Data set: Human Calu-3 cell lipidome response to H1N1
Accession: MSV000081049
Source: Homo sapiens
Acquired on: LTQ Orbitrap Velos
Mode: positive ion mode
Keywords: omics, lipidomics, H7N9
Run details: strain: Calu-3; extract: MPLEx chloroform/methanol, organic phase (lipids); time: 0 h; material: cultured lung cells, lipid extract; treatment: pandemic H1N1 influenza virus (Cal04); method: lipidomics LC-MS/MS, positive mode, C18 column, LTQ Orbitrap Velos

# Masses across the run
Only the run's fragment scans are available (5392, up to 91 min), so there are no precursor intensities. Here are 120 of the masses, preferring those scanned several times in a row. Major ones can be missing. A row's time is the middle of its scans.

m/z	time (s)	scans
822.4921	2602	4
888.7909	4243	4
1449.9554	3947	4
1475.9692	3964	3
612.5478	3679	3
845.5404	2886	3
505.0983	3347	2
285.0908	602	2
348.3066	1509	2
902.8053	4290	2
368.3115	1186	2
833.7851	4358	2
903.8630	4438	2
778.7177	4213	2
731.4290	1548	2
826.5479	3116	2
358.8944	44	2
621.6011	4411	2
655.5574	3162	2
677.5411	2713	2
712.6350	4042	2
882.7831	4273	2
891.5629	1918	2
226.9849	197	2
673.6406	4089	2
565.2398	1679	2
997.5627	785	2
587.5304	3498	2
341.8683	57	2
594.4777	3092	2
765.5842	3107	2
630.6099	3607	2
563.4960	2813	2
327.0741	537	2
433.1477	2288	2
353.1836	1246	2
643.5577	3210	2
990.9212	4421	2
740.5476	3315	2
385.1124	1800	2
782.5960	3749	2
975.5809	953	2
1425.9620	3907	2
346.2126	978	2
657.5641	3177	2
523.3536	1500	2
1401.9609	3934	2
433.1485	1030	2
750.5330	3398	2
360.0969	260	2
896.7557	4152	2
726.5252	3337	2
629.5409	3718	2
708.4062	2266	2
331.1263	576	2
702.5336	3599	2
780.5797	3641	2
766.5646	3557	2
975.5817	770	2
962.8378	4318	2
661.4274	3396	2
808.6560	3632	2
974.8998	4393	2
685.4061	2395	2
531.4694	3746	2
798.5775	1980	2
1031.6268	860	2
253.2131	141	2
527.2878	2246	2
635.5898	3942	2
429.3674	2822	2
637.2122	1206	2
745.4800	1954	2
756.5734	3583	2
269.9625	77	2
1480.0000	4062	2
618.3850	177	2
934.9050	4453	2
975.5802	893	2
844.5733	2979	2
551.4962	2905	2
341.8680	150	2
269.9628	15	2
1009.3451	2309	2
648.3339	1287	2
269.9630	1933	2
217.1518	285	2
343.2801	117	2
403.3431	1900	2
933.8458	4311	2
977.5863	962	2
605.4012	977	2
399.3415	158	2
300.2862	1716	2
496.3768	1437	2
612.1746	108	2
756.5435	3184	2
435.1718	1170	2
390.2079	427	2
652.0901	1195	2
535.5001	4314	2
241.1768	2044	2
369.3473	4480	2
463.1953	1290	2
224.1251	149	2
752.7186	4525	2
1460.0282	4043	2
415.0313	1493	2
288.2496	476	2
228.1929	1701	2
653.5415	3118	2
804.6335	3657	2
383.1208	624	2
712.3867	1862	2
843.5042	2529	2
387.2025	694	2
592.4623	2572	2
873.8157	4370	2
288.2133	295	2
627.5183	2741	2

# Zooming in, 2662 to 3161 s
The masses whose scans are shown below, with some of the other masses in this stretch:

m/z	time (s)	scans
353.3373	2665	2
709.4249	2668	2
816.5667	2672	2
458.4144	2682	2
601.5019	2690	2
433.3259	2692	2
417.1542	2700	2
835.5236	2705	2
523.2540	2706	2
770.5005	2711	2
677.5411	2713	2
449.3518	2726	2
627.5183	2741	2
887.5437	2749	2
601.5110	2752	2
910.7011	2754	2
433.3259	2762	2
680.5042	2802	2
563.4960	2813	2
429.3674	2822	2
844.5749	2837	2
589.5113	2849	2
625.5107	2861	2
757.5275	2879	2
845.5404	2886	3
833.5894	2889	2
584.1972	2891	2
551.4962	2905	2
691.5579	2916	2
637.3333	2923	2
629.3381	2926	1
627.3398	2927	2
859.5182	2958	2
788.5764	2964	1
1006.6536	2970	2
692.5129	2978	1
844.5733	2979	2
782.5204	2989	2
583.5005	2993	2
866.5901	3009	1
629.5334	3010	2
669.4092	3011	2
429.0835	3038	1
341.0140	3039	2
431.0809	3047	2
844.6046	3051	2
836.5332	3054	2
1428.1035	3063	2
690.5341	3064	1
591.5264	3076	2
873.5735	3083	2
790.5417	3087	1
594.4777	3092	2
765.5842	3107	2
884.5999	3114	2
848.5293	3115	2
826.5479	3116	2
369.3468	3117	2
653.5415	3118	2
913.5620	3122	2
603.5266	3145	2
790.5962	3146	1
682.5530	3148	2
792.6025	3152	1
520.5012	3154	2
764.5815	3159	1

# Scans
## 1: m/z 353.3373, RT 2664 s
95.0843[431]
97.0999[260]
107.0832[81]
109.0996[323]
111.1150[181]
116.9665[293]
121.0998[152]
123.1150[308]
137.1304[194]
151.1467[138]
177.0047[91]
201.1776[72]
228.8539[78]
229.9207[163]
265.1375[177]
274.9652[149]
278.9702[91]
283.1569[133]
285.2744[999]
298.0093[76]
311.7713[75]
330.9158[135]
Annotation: Losses from the precursor: C5H8 to 285.2744.

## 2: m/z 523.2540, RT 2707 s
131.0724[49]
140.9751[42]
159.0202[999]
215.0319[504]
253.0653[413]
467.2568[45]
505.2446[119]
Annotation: [M+Na]+ of C27H32N8O2; best candidate, uncertain: Adavosertib, C=CCn1c(=O)c2cnc(Nc3ccc(N4CCN(C)CC4)cc3)nc2n1-c1cccc(C(C)(C)O)n1. Confidence 0.65.
Ranked candidates for C27H32N8O2 [M+Na]+:
Adavosertib, C=CCn1c(=O)c2cnc(Nc3ccc(N4CCN(C)CC4)cc3)nc2n1-c1cccc(C(C)(C)O)n1 (65%)
not listed (35%)
Fragment ions:
505.2446: C27H30N8NaO+ (loss of H2O)

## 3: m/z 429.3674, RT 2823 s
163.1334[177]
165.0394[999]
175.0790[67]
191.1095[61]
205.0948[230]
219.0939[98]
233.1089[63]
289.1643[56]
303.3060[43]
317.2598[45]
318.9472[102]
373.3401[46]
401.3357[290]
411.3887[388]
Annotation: Losses from the precursor: C2H4 to 401.3357. Small ions: 163.1334 C8H19O3+.

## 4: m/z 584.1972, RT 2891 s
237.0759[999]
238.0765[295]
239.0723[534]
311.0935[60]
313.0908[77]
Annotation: Tentative composition C26H34NO14+. This scan alone may not settle the call. Confidence 0.75.
Fragment ions:
237.0759: C12H13O5+
313.0908: C14H17O8+

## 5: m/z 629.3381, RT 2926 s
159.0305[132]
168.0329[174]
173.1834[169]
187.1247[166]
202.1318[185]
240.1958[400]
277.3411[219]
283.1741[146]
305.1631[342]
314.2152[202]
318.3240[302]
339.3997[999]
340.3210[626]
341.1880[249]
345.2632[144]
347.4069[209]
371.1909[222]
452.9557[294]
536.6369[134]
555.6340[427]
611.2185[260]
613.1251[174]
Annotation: Not annotated.

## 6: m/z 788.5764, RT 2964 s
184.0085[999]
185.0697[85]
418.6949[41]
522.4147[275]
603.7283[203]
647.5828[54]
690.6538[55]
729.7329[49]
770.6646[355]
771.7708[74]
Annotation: Tentative composition C43H83NO9P+. This scan alone may not settle the call.

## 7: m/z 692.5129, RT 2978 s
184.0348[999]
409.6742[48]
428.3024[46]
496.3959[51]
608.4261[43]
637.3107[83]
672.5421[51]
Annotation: Ranked ion formulas (unconfirmed): C37H74NO8S+ 0.41.

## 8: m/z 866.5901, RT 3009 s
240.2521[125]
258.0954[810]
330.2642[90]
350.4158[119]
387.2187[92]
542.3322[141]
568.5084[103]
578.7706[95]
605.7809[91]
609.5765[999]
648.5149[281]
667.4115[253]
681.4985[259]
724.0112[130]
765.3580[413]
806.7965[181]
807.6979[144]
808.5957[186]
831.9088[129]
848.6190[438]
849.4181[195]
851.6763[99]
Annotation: Tentative composition C48H85NO10P+.

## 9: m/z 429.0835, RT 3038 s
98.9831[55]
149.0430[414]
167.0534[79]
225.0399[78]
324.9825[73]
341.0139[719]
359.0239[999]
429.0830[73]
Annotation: Probably not a sample metabolite as such: magnesium adduct ion, MgC18H19N3O6S+. Confidence 0.51.

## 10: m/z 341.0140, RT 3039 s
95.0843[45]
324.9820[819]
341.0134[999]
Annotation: Ranked ion formulas (unconfirmed): C13H9O11+ 0.56.

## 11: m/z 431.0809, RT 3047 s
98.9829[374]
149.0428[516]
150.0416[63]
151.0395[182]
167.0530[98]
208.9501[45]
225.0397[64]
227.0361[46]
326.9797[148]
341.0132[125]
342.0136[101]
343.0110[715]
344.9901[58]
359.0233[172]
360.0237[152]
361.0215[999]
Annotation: Likely inorganic or metal-containing ion. This scan alone may not settle the call. Confidence 0.78.

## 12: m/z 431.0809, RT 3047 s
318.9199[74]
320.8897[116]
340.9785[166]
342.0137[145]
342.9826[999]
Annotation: Likely inorganic or metal-containing ion. Confidence 0.65.

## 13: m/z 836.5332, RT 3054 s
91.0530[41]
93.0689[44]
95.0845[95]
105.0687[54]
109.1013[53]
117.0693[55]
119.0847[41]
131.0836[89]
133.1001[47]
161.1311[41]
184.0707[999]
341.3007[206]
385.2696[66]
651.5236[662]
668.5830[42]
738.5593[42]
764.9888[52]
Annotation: Small ions: 117.0693 C9H9+, 109.1013 C8H13+.

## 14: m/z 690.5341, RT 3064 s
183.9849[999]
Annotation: Likely inorganic or metal-containing ion. Confidence 0.65.

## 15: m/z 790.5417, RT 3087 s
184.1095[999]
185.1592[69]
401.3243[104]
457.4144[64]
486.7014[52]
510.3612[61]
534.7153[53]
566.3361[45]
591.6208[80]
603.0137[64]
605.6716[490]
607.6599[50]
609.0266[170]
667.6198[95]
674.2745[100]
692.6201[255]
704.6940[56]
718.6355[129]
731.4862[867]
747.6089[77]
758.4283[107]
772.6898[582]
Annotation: Tentative composition C45H77NO8P+.
Fragment ions:
184.1095: C6H19NO3P+
401.3243: C23H45O5+
731.4862: C42H70NO7P+•

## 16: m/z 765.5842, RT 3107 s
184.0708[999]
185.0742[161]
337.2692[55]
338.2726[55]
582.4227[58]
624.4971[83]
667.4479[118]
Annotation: Tentative composition C41H83NO9P+. What was isolated is the M+1 isotope of that ion.

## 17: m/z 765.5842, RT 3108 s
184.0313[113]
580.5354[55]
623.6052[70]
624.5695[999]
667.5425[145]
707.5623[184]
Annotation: Tentatively the lipid PS O-35:0 (C41H82NO9P, [M+H]+). What was isolated is the M+1 isotope of that ion. Confidence 0.54.

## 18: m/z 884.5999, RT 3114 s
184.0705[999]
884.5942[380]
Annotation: Tentative composition C48H87NO11P+.

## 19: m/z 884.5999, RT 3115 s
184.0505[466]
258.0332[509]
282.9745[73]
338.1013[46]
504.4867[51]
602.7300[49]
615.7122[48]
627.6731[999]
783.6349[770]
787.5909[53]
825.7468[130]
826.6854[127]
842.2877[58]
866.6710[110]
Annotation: Tentative composition C48H87NO11P+. This scan alone may not settle the call.

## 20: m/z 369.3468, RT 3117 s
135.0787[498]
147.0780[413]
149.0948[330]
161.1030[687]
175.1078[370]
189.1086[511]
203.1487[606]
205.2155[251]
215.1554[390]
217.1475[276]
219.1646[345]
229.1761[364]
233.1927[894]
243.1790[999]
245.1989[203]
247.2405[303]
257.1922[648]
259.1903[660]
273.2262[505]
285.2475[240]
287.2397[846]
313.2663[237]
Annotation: No annotation.

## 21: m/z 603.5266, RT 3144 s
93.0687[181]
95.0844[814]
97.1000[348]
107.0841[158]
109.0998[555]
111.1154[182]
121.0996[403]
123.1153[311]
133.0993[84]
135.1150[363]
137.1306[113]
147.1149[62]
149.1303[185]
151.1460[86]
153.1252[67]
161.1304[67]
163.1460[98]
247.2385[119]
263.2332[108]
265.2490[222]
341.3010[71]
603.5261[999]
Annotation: Tentative composition C39H69O4+. What was isolated is the M+2 isotope of that ion.

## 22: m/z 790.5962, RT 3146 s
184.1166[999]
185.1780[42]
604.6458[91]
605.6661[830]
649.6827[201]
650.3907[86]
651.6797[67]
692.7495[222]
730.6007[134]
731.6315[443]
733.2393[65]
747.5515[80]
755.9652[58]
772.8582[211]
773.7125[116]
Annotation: Tentative composition C43H85NO9P+. This scan alone may not settle the call. Much of the strong signal is not assigned to this ion.

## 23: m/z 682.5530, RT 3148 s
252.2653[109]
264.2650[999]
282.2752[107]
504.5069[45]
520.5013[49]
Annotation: Likely inorganic or metal-containing ion. This scan alone may not settle the call. Confidence 0.78.

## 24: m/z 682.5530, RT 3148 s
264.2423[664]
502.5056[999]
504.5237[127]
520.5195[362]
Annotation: Likely inorganic or metal-containing ion. This scan alone may not settle the call. Confidence 0.78.

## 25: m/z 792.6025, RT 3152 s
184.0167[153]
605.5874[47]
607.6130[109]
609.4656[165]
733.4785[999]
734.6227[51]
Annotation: Tentative composition C43H85NO9P+. What was isolated is the M+2 isotope of that ion.

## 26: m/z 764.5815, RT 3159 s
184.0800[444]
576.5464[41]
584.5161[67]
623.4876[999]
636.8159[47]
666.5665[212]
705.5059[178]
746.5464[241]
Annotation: Tentatively the lipid PS O-35:0 (C41H82NO9P, [M+H]+). This scan alone may not settle the call. Confidence 0.68.
Fragment ions:
576.5464: C34H75NO3P+ (loss of C7H8O6)
584.5161: C35H71NO3P+ (loss of C6H12O6)
666.5665: C40H76NO6+
705.5059: C38H74O9P+ (loss of C3H9N)

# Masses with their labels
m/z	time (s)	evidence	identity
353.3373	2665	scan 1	unknown
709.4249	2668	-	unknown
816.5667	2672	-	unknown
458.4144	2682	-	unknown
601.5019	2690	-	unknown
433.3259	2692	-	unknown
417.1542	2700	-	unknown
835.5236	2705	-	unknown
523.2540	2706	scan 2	tentatively Adavosertib, C27H32N8O2 [M+Na]+
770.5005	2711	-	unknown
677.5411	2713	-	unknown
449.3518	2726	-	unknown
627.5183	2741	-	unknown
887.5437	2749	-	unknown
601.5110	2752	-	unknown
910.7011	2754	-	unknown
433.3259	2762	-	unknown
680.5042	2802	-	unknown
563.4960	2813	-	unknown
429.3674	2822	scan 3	unknown
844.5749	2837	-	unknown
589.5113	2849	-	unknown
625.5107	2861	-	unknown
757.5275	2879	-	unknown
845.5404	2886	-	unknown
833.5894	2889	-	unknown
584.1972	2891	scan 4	tentatively C26H34NO14+
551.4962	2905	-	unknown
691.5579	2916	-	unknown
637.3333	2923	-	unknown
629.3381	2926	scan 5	unknown
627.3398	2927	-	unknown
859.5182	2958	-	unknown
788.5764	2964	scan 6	tentatively C43H83NO9P+
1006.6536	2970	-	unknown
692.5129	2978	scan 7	unknown
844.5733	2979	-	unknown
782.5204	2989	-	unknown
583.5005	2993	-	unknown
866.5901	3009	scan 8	tentatively C48H85NO10P+
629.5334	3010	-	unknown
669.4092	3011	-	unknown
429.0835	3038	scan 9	probably a magnesium adduct ion
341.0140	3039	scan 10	unknown
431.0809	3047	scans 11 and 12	probably an inorganic or metal-containing ion
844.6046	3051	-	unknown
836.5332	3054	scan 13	unknown
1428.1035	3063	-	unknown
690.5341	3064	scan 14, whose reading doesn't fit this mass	unknown
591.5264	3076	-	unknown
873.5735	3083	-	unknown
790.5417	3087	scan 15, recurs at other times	tentatively C45H77NO8P+ (perhaps background, or a peak's tail)
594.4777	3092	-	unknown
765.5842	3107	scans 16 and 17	perhaps an isotope peak of C41H83NO9P+
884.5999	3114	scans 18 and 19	tentatively C48H87NO11P+
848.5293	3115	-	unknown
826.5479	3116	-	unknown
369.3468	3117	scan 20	unknown
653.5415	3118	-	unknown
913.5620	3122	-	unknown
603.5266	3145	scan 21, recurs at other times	perhaps an isotope peak of C39H69O4+ (perhaps background, or a peak's tail)
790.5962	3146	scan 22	tentatively C43H85NO9P+ (the spectrum may be mixed)
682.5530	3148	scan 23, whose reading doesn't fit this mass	unknown
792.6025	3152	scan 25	perhaps an isotope peak of C43H85NO9P+
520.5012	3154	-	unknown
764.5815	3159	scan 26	tentatively PS O-35:0, C41H82NO9P [M+H]+